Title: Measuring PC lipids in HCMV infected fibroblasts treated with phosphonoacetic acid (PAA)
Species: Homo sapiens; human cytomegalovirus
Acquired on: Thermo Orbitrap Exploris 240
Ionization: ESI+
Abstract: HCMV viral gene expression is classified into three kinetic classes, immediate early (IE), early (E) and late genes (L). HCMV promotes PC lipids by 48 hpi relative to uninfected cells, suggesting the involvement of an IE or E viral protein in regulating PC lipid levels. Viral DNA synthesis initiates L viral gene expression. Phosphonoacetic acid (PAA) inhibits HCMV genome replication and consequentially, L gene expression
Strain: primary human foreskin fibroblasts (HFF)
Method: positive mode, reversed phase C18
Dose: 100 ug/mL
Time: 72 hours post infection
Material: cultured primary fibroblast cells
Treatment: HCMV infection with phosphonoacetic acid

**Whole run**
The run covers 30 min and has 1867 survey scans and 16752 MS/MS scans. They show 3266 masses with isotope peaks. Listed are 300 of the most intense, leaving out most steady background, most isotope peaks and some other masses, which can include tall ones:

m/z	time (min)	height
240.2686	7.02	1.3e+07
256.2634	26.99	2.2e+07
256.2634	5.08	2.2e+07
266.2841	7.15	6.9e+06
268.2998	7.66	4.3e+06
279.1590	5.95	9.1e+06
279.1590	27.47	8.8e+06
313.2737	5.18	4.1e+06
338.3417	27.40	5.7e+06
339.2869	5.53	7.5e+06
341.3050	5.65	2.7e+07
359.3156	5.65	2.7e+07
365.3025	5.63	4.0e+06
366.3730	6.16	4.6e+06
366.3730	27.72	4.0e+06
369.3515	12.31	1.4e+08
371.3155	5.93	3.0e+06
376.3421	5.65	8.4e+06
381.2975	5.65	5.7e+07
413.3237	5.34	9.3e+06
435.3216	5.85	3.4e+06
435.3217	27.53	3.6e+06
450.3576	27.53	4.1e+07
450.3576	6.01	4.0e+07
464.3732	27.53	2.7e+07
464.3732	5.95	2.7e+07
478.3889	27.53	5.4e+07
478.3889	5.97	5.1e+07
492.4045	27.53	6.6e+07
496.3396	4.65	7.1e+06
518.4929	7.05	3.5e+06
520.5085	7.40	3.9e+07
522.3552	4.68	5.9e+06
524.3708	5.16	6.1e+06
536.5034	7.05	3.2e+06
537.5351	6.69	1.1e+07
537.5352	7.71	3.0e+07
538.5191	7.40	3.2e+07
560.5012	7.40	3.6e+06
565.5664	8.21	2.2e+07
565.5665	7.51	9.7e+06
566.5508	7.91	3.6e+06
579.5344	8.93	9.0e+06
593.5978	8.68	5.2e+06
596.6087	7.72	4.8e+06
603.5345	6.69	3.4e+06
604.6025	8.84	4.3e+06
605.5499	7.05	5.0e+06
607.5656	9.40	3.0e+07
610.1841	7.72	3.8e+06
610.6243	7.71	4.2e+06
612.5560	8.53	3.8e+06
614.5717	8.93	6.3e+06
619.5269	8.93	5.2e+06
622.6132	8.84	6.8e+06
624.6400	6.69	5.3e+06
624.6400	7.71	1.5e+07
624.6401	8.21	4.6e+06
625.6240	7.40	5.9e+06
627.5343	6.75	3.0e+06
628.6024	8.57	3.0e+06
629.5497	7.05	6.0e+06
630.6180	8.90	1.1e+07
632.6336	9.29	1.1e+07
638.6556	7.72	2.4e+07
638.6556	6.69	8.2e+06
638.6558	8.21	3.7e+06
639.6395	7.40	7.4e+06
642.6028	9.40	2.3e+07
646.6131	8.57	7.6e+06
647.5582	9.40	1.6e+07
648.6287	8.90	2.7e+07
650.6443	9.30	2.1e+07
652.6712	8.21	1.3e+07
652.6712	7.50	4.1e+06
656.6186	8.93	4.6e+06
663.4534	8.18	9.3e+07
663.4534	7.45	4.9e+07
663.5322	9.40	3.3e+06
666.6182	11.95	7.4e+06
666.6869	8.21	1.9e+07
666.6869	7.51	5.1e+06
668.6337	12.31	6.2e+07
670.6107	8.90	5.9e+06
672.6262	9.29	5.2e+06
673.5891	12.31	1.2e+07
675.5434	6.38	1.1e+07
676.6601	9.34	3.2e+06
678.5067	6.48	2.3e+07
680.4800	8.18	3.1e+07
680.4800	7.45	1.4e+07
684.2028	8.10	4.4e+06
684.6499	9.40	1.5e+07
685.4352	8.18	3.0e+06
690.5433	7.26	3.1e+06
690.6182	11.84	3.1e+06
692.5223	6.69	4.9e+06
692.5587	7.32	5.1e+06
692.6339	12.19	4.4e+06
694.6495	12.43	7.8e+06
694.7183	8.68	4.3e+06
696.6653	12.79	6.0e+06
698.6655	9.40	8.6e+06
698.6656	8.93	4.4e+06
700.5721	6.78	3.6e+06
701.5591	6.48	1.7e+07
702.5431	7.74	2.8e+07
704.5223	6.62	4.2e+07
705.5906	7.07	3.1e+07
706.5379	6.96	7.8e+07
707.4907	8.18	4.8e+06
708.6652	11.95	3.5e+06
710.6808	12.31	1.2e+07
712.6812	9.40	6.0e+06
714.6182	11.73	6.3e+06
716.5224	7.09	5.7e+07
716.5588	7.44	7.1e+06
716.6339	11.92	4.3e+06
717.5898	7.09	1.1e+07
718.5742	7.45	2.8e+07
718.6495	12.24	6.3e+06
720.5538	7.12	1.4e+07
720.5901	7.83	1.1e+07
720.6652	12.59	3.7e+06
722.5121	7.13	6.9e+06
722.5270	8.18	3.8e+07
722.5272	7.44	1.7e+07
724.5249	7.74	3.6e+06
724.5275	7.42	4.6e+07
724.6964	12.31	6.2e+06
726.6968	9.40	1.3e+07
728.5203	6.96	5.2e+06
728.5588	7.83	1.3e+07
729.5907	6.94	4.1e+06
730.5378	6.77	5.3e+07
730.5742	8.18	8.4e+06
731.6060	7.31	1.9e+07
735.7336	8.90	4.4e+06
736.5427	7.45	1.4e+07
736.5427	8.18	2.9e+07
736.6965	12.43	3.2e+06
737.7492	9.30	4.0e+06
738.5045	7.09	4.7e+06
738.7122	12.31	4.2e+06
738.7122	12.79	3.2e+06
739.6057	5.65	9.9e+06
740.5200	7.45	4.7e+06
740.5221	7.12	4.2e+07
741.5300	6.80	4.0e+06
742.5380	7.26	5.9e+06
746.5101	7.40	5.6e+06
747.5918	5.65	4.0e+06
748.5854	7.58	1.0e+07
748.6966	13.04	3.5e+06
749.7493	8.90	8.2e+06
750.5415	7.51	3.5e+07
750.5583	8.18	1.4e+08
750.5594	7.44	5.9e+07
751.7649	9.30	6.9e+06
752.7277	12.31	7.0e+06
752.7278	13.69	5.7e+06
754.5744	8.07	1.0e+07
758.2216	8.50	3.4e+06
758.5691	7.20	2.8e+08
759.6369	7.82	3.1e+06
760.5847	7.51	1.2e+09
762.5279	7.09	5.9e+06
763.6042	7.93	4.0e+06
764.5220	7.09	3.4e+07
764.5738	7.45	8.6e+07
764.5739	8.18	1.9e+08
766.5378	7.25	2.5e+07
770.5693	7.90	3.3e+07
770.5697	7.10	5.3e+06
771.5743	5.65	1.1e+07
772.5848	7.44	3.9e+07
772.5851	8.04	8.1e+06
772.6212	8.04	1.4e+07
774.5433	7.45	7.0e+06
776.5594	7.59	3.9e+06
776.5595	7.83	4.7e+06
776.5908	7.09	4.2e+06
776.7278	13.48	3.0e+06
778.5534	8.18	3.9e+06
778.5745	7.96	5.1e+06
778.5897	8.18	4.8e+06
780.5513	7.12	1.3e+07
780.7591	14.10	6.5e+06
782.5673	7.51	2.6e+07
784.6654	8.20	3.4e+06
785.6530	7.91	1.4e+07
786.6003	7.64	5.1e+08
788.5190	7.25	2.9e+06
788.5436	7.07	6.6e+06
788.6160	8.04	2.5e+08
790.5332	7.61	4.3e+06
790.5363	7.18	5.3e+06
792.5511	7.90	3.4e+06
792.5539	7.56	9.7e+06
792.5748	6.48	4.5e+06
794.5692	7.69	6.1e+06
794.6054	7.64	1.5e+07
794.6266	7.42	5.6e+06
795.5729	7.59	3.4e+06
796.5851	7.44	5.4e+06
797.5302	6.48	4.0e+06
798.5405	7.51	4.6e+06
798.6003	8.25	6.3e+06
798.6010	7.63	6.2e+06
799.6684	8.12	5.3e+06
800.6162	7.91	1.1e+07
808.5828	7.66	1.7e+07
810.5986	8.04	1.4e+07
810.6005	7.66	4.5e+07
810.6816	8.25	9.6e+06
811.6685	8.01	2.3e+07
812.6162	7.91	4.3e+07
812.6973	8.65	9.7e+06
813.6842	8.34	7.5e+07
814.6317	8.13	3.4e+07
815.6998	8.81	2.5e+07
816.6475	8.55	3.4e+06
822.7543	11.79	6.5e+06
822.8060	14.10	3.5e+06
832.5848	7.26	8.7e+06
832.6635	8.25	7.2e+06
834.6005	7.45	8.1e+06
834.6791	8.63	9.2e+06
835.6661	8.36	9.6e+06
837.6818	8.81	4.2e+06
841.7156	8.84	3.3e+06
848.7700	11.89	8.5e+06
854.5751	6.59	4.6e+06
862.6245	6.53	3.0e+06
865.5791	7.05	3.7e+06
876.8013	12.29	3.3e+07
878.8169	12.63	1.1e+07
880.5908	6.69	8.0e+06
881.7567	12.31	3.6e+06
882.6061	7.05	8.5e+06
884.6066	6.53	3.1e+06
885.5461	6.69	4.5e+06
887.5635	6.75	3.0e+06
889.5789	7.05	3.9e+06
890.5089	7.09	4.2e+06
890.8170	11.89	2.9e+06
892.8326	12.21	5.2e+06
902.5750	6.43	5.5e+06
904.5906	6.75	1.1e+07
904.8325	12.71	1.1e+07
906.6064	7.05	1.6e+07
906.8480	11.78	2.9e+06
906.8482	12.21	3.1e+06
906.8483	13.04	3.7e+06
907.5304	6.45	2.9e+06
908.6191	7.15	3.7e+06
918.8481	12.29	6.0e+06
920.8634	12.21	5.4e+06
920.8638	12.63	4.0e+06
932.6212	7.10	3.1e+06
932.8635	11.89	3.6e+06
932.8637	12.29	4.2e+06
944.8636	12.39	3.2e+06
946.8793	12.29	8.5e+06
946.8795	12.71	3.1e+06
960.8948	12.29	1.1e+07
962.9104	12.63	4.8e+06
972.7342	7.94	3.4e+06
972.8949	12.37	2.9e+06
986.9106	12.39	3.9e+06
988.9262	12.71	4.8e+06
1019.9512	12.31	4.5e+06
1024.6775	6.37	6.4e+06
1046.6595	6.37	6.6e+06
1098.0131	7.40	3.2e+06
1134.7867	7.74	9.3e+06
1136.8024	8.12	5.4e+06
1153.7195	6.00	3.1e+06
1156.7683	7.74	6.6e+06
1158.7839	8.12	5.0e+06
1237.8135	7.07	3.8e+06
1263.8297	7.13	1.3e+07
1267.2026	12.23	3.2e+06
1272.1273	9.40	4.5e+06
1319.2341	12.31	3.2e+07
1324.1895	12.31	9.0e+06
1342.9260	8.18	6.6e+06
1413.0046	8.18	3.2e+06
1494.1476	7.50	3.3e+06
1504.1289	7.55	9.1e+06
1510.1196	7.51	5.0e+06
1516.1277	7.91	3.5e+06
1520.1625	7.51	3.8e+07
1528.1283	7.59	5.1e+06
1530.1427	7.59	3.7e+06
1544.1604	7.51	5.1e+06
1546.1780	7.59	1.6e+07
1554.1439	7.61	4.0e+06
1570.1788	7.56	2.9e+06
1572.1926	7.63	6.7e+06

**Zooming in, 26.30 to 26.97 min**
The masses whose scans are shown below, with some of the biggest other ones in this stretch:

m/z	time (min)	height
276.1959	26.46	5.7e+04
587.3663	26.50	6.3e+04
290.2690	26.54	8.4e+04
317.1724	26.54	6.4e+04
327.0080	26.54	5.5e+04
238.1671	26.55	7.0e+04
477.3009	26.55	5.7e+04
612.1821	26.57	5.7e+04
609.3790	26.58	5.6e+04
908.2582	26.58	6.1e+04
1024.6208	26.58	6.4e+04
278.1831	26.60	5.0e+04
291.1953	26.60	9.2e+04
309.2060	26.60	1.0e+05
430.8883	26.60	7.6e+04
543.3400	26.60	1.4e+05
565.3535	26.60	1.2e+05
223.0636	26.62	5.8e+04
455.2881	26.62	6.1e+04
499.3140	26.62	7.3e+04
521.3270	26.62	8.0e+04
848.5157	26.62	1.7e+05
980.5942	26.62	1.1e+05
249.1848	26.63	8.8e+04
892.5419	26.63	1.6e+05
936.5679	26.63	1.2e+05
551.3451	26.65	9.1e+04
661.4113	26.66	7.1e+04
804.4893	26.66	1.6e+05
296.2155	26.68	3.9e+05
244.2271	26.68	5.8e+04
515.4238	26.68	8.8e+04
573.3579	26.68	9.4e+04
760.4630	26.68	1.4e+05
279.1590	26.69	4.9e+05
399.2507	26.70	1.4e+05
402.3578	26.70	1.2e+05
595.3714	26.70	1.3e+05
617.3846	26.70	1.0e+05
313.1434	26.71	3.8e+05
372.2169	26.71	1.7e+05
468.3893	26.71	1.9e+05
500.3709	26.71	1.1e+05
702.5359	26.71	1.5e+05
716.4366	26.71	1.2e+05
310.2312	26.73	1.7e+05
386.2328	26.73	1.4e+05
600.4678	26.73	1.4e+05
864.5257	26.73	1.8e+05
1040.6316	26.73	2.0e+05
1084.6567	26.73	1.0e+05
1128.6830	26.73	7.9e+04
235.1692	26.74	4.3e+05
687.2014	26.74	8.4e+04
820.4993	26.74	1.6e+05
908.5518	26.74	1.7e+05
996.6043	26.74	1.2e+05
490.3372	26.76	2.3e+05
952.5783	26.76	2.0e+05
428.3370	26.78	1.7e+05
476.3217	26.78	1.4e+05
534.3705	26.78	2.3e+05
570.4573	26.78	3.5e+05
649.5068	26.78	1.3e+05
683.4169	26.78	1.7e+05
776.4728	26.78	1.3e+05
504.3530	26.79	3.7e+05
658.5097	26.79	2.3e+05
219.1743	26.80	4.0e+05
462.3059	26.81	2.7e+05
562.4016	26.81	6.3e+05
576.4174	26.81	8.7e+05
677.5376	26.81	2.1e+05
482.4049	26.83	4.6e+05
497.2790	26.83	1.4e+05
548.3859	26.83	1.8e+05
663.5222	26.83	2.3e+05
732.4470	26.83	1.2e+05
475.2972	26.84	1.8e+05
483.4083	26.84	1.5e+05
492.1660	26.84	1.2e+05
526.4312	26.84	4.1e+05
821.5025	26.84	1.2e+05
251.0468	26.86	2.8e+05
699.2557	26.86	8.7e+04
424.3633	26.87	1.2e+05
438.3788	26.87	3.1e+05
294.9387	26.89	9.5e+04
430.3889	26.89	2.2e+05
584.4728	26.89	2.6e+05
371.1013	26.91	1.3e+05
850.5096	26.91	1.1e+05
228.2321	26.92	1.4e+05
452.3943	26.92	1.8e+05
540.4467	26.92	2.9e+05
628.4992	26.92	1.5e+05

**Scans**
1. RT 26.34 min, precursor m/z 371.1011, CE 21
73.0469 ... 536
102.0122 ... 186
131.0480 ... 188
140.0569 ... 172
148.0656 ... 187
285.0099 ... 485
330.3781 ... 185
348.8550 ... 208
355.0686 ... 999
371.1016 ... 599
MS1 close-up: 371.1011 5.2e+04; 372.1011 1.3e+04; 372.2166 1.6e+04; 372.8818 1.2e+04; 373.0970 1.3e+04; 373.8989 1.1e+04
Likely siloxane background ion. This scan alone may not settle the call. Confidence 0.93.

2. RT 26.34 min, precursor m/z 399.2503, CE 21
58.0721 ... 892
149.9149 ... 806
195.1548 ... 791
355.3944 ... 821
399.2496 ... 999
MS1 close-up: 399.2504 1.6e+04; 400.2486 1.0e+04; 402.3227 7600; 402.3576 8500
Ion formula probably C18H40O7P+. This scan alone may not settle the call. Some main peaks are unassigned, so the spectrum may be mixed.

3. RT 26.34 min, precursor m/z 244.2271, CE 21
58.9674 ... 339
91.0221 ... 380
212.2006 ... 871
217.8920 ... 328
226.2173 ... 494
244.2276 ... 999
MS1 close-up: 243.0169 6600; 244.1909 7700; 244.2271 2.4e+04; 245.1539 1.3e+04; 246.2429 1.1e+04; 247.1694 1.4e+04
Ion formula C14H30NO2+; adduct and structure open. Confidence 0.97.
Ranked candidates for C14H29NO2 [M+H]+: 3-dehydrotetradecasphinganine, CCCCCCCCCCCC(=O)C(N)CO, p=0.08 | none of these, p=0.92
Peaks: 212.2006 = C13H26NO+ loss of CH4O | 226.2173 = C14H28NO+ loss of H2O | 244.2276 = C14H30NO2+ precursor

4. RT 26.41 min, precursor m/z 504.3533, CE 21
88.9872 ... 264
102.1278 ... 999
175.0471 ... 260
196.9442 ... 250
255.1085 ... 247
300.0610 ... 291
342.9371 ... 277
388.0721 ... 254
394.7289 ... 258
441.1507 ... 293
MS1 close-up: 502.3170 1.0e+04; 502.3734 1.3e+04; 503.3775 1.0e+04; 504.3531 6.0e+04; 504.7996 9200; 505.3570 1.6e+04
Formula candidates: C26H50NO8+, score 0.18.

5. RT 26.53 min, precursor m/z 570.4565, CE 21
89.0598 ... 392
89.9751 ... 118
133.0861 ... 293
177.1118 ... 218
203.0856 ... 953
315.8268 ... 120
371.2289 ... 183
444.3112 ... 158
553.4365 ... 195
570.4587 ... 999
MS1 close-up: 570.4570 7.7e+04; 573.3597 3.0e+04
Ion formula C29H64NO9+; adduct and structure open. This scan alone may not settle the call.

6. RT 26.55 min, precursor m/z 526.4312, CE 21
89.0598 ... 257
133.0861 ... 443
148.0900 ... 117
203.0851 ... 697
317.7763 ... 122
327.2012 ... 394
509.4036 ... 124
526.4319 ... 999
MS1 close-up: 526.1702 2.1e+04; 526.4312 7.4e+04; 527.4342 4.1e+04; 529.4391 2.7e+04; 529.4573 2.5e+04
C27H60NO8+; most likely C27H56O8 as [M+NH4]+. No structure assigned. This scan alone may not settle the call. Confidence 0.87.
Ranked candidates for C27H56O8 [M+NH4]+: CCCCCCCCCCCC(C)OCCOCCOCCOCCOCCOCCOCCO (in silico), p=0.09 | CCCCCCCCCCCCCOCCOCCOCCOCCOCCOCCOCCO, p=0.09 | CCCCC(CCCC)(CCCC)OCCOCCOCCOCCOCCOCCOCCO, p=0.03 | none of these, p=0.79
Peaks: 327.2012 = C14H31O8+ loss of C13H29N | 509.4036 = C27H57O8+ loss of NH3 | 526.4319 = C27H60NO8+ precursor

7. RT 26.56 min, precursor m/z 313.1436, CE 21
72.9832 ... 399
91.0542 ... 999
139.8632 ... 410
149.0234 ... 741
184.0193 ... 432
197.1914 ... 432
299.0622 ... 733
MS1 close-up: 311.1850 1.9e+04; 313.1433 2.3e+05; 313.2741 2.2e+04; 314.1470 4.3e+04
Tentatively Benzyl butyl phthalate, CCCCOC(=O)c1ccccc1C(=O)OCc1ccccc1 or a related isomer (C19H20O4, [M+H]+).

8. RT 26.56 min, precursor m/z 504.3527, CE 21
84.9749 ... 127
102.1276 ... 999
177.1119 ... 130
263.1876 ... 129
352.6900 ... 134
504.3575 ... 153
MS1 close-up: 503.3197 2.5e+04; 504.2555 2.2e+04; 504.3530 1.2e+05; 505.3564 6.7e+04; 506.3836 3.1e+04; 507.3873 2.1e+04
Formula candidates: C26H50NO8+, score 0.51. If C26H50NO8+: fragment formulas: 177.1119 C8H17O4+, 102.1276 C6H16N+.

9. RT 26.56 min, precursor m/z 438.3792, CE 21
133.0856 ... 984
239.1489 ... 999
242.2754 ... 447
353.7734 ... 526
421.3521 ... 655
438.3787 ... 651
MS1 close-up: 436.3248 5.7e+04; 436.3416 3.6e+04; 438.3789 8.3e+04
Ion formula probably C23H52NO6+. Confidence 0.81.
Ranked candidates for C23H48O6 [M+NH4]+: 2-[2-[2-[2-(2-tridecoxyethoxy)ethoxy]ethoxy]ethoxy]ethanol, CCCCCCCCCCCCCOCCOCCOCCOCCOCCO, p=0.14 | none of these, p=0.86
Peaks: 239.1489 = C10H23O6+ loss of C13H29N | 421.3521 = C23H49O6+ loss of NH3 | 438.3787 = C23H52NO6+ precursor

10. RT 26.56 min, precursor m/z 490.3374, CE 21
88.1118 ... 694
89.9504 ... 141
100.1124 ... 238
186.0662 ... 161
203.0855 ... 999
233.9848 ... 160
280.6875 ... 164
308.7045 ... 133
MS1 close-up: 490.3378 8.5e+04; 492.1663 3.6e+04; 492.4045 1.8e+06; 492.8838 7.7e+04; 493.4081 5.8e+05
Formula candidates: C25H48NO8+, score 0.54.

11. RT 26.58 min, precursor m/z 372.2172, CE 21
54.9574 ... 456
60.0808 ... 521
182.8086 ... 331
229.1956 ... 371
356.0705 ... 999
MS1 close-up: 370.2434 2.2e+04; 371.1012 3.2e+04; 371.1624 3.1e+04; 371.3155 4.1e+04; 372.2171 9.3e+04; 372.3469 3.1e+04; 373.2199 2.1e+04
Ion formula probably C22H30NO4+. This scan alone may not settle the call.

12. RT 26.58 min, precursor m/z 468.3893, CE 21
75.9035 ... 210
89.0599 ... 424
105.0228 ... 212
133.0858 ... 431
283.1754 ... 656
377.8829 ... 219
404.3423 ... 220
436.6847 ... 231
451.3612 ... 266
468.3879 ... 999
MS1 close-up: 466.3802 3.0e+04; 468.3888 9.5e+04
C24H54NO7+; most likely C24H50O7 as [M+NH4]+. No structure assigned.

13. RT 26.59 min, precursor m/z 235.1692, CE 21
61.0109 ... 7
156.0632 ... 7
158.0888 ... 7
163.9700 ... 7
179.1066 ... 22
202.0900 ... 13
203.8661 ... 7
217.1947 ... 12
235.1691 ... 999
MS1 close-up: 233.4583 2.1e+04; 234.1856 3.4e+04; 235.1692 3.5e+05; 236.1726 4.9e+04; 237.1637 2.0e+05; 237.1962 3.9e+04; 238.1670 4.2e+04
C15H23O2+; most likely C15H22O2 as [M+H]+. No structure assigned.

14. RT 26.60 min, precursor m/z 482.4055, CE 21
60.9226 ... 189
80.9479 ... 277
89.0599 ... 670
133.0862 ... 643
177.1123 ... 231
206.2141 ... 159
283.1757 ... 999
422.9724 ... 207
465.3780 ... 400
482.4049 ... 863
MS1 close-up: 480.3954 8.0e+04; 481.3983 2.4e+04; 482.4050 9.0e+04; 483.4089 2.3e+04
C25H56NO7+; most likely C25H52O7 as [M+NH4]+. No structure assigned. Confidence 0.90. Class: Organooxygen compounds.
Ranked candidates for C25H52O7 [M+NH4]+: CCCCCCCCCCCCCOCCOCCOCCOCCOCCOCCO, p=0.22 | CCCCCCCCCCCC(C)OCCOCCOCCOCCOCCOCCO (in silico), p=0.10 | none of these, p=0.68
Peaks: 283.1757 = C12H27O7+ loss of C13H29N | 465.3780 = C25H53O7+ loss of NH3 | 482.4049 = C25H56NO7+ precursor

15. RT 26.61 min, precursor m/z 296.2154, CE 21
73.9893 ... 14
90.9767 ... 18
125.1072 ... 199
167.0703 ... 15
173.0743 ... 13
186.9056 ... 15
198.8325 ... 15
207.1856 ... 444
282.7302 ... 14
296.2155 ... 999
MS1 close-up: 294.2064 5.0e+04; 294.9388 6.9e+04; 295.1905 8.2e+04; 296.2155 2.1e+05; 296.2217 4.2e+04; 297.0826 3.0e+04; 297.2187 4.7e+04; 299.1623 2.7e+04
Formula candidates: C16H30N3S+, score 0.50. If C16H30N3S+: assigned ions: 207.1856 C13H23N2+, 125.1072 C7H13N2+.

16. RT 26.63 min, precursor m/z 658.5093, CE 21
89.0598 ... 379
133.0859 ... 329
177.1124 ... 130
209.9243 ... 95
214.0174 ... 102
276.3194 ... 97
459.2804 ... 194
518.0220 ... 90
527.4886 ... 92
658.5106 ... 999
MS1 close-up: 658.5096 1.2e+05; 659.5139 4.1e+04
Ion formula probably C33H72NO11+. Confidence 0.78.
Ranked candidates for C33H68O11 [M+NH4]+: C13-Alcohol-10-ethoxylate, CCCCCCCCCCCCCOCCOCCOCCOCCOCCOCCOCCOCCOCCOCCO, p=0.18 | CCCCCCCCCCCC(C)OCCOCCOCCOCCOCCOCCOCCOCCOCCOCCO, p=0.06 | none of these, p=0.76
Peaks: 89.0598 = C4H9O2+ | 133.0859 = C6H13O3+ | 177.1124 = C8H17O4+ | 459.2804 = C20H43O11+ loss of C13H29N | 658.5106 = C33H72NO11+ precursor

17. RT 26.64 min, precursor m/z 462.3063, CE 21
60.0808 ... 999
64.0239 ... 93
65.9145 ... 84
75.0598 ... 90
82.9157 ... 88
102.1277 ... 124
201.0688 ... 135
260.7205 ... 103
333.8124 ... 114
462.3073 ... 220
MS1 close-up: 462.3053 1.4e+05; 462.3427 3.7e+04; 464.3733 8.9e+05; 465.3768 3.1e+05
Formula candidates: C23H44NO8+, score 0.11.

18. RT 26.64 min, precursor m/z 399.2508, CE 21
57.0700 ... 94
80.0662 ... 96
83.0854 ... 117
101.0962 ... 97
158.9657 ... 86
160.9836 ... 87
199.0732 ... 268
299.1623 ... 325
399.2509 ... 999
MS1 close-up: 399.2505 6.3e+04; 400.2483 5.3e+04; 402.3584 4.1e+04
Formula C18H39O7P, ion [M+H]+. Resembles Tri(butoxyethyl)phosphate (CCCCOCCOP(=O)(OCCOCCCC)OCCOCCCC) but not peak for peak; possibly an isomer. Class: Organic acids and derivatives > Organic phosphoric acids and derivatives.
Peaks: 57.0700 = C4H9+ | 83.0854 = C6H11+ | 101.0962 = C6H13O+ | 199.0732 = C6H16O5P+ | 299.1623 = C12H28O6P+ loss of C6H12O | 399.2509 = C18H40O7P+ precursor

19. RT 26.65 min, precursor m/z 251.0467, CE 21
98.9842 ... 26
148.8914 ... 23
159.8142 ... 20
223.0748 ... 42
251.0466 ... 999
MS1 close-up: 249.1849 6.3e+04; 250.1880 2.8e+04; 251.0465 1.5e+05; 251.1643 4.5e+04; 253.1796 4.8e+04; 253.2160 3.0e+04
Likely inorganic or metal-containing ion. Confidence 0.65.

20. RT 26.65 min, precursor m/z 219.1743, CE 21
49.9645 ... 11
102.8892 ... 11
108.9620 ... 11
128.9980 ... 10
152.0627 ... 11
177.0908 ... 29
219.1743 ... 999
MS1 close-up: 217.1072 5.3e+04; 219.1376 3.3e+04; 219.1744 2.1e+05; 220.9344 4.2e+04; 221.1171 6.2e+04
Ion formula probably C15H23O+. This scan alone may not settle the call.

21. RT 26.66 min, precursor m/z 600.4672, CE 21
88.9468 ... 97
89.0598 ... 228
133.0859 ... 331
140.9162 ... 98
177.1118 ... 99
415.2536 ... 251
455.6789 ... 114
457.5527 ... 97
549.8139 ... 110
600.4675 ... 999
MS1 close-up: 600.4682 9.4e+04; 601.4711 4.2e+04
Polidocanol, CCCCCCCCCCCCOCCOCCOCCOCCOCCOCCOCCOCCOCCO or a close isomer (C30H62O10, [M+NH4]+). Confidence 1.00.
Ranked candidates for C30H62O10 [M+NH4]+: Polidocanol, CCCCCCCCCCCCOCCOCCOCCOCCOCCOCCOCCOCCOCCO, p=0.39 | none of these, p=0.61
Peaks: 89.0598 = C4H9O2+ | 133.0859 = C6H13O3+ | 177.1118 = C8H17O4+ | 415.2536 = C18H39O10+ loss of C12H27N | 600.4675 = C30H66NO10+ precursor

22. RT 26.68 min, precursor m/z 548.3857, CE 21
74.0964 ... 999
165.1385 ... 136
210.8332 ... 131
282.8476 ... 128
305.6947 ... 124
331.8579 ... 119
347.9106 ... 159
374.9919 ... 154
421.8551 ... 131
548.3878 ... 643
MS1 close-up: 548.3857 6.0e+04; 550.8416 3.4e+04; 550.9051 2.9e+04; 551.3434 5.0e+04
No confident match or formula.

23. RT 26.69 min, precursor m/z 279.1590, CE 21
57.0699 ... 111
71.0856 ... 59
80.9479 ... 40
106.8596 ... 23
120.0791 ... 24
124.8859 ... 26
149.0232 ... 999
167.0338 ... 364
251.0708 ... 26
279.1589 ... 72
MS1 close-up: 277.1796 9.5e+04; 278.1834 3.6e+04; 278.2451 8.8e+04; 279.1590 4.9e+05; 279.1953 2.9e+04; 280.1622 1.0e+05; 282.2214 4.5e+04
Tentatively MEHP, CCCCC(CC)COC(=O)c1ccccc1C(=O)O (C16H22O4, [M+H]+). Confidence 0.67. Class: Benzene and substituted derivatives.
Ranked candidates for C16H22O4 [M+H]+: MEHP, CCCCC(CC)COC(=O)c1ccccc1C(=O)O, p=0.67 | Octyl hydrogen phthalate, CCCCCCCCOC(=O)c1ccccc1C(=O)O, p=0.04 | none of these, p=0.29
Peaks: 57.0699 = C4H9+ | 71.0856 = C5H11+ | 149.0232 = C8H5O3+ loss of C8H18O | 167.0338 = C8H7O4+ loss of C8H16 | 279.1589 = C16H23O4+ precursor

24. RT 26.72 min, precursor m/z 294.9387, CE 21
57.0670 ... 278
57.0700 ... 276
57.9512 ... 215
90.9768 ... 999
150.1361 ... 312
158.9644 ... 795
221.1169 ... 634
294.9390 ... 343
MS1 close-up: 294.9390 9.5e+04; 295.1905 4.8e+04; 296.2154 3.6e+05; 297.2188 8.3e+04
Likely salt cluster ion. Confidence 0.95.

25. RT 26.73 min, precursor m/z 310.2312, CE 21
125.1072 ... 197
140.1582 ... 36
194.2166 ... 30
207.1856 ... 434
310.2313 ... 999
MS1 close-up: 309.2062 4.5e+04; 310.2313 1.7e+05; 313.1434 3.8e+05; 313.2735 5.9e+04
Tentatively N,N'-dicyclohexylthiomorpholine-4-carboximidamide, C1CCC(N=C(NC2CCCCC2)N2CCSCC2)CC1 (C17H31N3S, [M+H]+). This scan alone may not settle the call. Confidence 0.52.
Ranked candidates for C17H31N3S [M+H]+: N,N'-dicyclohexylthiomorpholine-4-carboximidamide, C1CCC(N=C(NC2CCCCC2)N2CCSCC2)CC1, p=0.52 | none of these, p=0.48
Peaks: 125.1072 = C7H13N2+ loss of C10H19NS | 207.1856 = C13H23N2+ loss of C4H9NS | 310.2313 = C17H32N3S+ precursor

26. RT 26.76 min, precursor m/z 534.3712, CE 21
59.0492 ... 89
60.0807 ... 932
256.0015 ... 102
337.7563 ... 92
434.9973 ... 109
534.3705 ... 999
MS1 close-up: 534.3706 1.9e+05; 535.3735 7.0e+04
No annotation.

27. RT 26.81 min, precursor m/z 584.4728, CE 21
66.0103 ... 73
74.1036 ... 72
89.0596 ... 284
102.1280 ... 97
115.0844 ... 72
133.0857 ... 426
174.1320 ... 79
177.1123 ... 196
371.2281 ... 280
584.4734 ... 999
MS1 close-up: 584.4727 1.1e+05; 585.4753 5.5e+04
Ion formula C30H66NO9+; adduct and structure open. Confidence 0.97. Class: Organooxygen compounds.
Peaks: 66.0103 = C4H2O+• | 89.0596 = C4H9O2+ | 133.0857 = C6H13O3+ | 177.1123 = C8H17O4+ | 371.2281 = C16H35O9+ | 584.4734 = C30H66NO9+ precursor

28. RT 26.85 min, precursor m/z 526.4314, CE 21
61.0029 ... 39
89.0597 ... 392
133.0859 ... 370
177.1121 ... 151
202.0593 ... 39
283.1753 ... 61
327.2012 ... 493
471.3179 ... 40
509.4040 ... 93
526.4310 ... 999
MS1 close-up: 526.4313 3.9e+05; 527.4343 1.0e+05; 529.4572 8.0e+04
C27H60NO8+; most likely C27H56O8 as [M+NH4]+. No structure assigned. Confidence 0.89. Class: Organooxygen compounds.
Peaks: 283.1753 = C12H27O7+ | 327.2012 = C14H31O8+ loss of C13H29N | 509.4040 = C27H57O8+ loss of NH3 | 526.4310 = C27H60NO8+ precursor

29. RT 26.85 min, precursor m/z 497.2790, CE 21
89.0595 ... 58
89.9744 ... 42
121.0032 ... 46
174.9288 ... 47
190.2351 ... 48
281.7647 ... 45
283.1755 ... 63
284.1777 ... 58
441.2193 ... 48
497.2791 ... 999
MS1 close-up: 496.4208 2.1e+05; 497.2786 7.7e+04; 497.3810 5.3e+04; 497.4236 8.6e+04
Ion formula C28H43NaO4P+; adduct and structure open. This ion alone may not settle the call. The spectrum may be mixed.

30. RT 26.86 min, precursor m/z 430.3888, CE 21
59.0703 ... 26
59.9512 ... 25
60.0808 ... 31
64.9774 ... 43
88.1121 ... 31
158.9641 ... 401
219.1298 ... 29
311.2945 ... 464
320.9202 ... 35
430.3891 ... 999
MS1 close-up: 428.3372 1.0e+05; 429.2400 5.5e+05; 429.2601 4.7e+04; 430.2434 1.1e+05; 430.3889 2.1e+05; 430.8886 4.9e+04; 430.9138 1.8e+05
Unassigned. The spectrum may be mixed.

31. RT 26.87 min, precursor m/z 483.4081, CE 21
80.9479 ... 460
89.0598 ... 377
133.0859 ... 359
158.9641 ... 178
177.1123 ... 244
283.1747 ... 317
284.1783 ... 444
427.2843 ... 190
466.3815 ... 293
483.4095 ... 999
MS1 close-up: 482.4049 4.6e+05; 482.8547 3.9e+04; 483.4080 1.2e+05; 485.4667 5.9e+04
Ion formula C25H56NO7+; adduct and structure open. What was isolated is the M+1 isotope of that ion.

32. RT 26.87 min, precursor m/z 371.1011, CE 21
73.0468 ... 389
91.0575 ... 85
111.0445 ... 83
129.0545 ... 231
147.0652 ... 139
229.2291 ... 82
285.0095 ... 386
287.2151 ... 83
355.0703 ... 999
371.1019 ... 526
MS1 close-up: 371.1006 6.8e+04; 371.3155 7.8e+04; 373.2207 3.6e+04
Likely siloxane background ion. Confidence 0.95. The spectrum may be mixed.

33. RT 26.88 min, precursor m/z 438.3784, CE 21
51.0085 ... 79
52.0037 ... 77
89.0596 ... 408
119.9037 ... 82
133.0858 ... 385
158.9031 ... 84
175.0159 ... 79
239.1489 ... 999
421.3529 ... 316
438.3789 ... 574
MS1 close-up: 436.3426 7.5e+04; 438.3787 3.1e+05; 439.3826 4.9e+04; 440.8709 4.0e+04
C23H52NO6+; most likely C23H48O6 as [M+NH4]+. No structure assigned. Confidence 0.84. Class: Organooxygen compounds.
Ranked candidates for C23H48O6 [M+NH4]+: 2-[2-[2-[2-(2-tridecoxyethoxy)ethoxy]ethoxy]ethoxy]ethanol, CCCCCCCCCCCCCOCCOCCOCCOCCOCCO, p=0.25 | none of these, p=0.75
Peaks: 239.1489 = C10H23O6+ loss of C13H29N | 421.3529 = C23H49O6+ loss of NH3 | 438.3789 = C23H52NO6+ precursor

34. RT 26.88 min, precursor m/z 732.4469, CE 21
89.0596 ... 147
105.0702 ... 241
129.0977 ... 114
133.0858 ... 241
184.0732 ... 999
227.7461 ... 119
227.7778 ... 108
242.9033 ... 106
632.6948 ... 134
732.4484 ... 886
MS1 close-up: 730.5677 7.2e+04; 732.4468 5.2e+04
Unknown.

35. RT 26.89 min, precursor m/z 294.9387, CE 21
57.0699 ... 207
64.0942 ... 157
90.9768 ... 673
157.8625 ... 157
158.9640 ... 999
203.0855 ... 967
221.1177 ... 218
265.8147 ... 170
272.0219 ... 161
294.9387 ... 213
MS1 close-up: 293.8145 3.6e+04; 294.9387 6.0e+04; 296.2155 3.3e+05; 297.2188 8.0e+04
Likely salt cluster ion. Confidence 0.96.

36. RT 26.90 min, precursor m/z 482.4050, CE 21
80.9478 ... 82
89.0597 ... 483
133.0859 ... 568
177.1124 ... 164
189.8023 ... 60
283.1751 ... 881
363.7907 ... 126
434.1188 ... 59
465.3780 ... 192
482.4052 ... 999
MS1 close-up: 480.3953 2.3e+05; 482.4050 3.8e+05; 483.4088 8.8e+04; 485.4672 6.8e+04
C25H56NO7+; most likely C25H52O7 as [M+NH4]+. No structure assigned. Confidence 0.90. Class: Organooxygen compounds.
Ranked candidates for C25H52O7 [M+NH4]+: CCCCCCCCCCCCCOCCOCCOCCOCCOCCOCCO, p=0.28 | CCCCCCCCCCCC(C)OCCOCCOCCOCCOCCOCCO (in silico), p=0.06 | none of these, p=0.66
Peaks: 283.1751 = C12H27O7+ loss of C13H29N | 465.3780 = C25H53O7+ loss of NH3 | 482.4052 = C25H56NO7+ precursor

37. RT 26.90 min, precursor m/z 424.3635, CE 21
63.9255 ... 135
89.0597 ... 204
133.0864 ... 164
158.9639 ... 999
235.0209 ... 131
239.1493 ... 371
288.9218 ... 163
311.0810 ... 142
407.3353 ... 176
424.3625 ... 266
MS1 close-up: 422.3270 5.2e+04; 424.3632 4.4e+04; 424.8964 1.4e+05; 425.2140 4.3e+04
Ion formula probably C22H50NO6+. Some main peaks are unassigned, so the spectrum may be mixed. The spectrum may be mixed.

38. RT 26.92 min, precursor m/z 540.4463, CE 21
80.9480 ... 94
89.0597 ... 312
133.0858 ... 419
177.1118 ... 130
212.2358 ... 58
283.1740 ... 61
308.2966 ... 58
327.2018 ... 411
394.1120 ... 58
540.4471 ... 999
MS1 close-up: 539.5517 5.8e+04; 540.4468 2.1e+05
Tentatively CCCCCCCCCCCCCCOCCOCCOCCOCCOCCOCCOCCO or a related isomer (C28H58O8, [M+NH4]+). Confidence 0.51. Class: Organooxygen compounds.
Ranked candidates for C28H58O8 [M+NH4]+: CCCCCCCCCCCCCCOCCOCCOCCOCCOCCOCCOCCO, p=0.45 | none of these, p=0.55
Peaks: 327.2018 = C14H31O8+ | 540.4471 = C28H62NO8+ precursor

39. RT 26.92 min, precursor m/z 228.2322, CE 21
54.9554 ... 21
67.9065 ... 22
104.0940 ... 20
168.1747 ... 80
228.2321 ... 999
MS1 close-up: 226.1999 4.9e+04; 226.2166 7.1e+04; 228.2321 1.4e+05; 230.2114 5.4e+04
Ion formula probably C14H30NO+. Confidence 0.89.
Peaks: 168.1747 = C11H22N+ loss of C3H8O | 228.2321 = C14H30NO+ precursor

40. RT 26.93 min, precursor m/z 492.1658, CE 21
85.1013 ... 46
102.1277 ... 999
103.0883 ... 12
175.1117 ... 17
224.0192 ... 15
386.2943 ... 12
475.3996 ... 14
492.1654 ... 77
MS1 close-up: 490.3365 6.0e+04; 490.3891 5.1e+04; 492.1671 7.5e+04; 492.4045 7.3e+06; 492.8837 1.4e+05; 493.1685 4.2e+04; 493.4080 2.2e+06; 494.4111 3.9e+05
Formula candidates: C27H26NO8+, score 0.56. The spectrum may be mixed.

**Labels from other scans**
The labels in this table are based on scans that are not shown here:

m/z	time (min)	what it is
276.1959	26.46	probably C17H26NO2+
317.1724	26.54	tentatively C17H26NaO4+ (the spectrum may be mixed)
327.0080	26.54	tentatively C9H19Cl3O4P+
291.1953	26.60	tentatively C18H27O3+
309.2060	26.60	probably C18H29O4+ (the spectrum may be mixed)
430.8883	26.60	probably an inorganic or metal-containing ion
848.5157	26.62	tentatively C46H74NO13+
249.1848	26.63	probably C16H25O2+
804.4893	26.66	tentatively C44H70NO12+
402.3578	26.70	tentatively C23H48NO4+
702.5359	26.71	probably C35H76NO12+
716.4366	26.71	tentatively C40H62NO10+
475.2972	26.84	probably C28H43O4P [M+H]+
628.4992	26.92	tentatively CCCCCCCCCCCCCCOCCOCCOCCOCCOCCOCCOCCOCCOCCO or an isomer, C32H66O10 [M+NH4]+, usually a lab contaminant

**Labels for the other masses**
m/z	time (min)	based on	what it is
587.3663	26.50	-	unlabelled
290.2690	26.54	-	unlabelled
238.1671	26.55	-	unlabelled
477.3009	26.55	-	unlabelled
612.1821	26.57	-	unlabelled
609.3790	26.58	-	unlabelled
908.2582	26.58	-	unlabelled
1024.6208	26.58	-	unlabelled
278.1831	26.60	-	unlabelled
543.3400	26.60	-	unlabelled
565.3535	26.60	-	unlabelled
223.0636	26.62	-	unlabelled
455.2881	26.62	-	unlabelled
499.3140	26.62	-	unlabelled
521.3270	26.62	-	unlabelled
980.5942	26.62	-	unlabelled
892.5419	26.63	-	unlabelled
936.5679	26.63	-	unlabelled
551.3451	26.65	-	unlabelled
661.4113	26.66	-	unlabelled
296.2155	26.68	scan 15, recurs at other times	unlabelled (perhaps background, or a peak's tail)
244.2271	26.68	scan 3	C14H30NO2+
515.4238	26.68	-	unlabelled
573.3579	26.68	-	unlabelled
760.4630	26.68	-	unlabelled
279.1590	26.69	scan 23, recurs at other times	tentatively MEHP, C16H22O4 [M+H]+, usually a lab contaminant (perhaps background, or a peak's tail)
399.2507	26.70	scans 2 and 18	tentatively Tri(butoxyethyl)phosphate or an isomer, C18H39O7P [M+H]+, usually a lab contaminant
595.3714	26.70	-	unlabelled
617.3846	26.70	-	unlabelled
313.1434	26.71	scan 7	tentatively Benzyl butyl phthalate or an isomer, C19H20O4 [M+H]+, usually a lab contaminant
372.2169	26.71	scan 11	tentatively C22H30NO4+
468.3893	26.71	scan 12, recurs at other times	probably C24H50O7 [M+NH4]+ (perhaps background, or a peak's tail)
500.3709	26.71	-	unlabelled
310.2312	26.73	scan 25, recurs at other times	tentatively N,N'-dicyclohexylthiomorpholine-4-carboximidamide, C17H31N3S [M+H]+ (perhaps background, or a peak's tail)
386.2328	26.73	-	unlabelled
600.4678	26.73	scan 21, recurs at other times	Polidocanol or an isomer, C30H62O10 [M+NH4]+, usually a lab contaminant (perhaps background, or a peak's tail)
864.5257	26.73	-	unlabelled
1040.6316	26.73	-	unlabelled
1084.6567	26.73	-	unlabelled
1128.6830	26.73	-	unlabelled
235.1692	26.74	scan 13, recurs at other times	probably C15H22O2 [M+H]+ (perhaps background, or a peak's tail)
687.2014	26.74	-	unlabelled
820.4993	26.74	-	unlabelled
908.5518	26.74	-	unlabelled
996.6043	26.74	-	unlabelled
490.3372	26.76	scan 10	unlabelled
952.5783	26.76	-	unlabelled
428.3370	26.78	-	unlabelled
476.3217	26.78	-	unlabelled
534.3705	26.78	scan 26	unlabelled
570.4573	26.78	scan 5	probably C29H64NO9+
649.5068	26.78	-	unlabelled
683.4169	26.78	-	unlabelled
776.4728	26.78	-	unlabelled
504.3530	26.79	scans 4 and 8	unlabelled
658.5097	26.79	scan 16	tentatively C33H72NO11+
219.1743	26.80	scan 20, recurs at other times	tentatively C15H23O+ (perhaps background, or a peak's tail)
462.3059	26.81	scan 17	unlabelled
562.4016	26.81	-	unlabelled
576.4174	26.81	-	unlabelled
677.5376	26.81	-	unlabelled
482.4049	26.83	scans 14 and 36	probably C25H52O7 [M+NH4]+
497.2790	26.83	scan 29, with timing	probably [M+Na]+ of the molecule that gives 475.2972 (C28H43O4P)
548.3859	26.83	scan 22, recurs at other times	unlabelled (perhaps background, or a peak's tail)
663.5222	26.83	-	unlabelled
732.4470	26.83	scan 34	unlabelled
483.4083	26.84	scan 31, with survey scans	probably an isotope peak of 482.4049
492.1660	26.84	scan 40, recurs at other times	unlabelled (perhaps background, or a peak's tail)
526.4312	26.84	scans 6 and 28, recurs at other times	probably C27H56O8 [M+NH4]+ (perhaps background, or a peak's tail)
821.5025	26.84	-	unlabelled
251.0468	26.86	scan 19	probably an inorganic or metal-containing ion
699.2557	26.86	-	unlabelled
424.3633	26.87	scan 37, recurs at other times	tentatively C22H50NO6+ (the spectrum may be mixed) (perhaps background, or a peak's tail)
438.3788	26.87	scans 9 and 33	probably C23H48O6 [M+NH4]+
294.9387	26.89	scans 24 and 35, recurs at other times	probably a salt cluster ion (perhaps background, or a peak's tail)
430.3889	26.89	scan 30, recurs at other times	unlabelled (perhaps background, or a peak's tail)
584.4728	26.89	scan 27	C30H66NO9+
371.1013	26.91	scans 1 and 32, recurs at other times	probably a siloxane background ion (perhaps background, or a peak's tail)
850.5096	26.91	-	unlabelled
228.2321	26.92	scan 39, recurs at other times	tentatively C14H30NO+ (perhaps background, or a peak's tail)
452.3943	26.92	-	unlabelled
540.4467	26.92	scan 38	tentatively CCCCCCCCCCCCCCOCCOCCOCCOCCOCCOCCOCCO or an isomer, C28H58O8 [M+NH4]+, usually a lab contaminant

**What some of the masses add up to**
- At 26.84 min, 2 masses probably come from one molecule, C28H43O4P: 475.2972 [M+H]+ and 497.2790 [M+Na]+.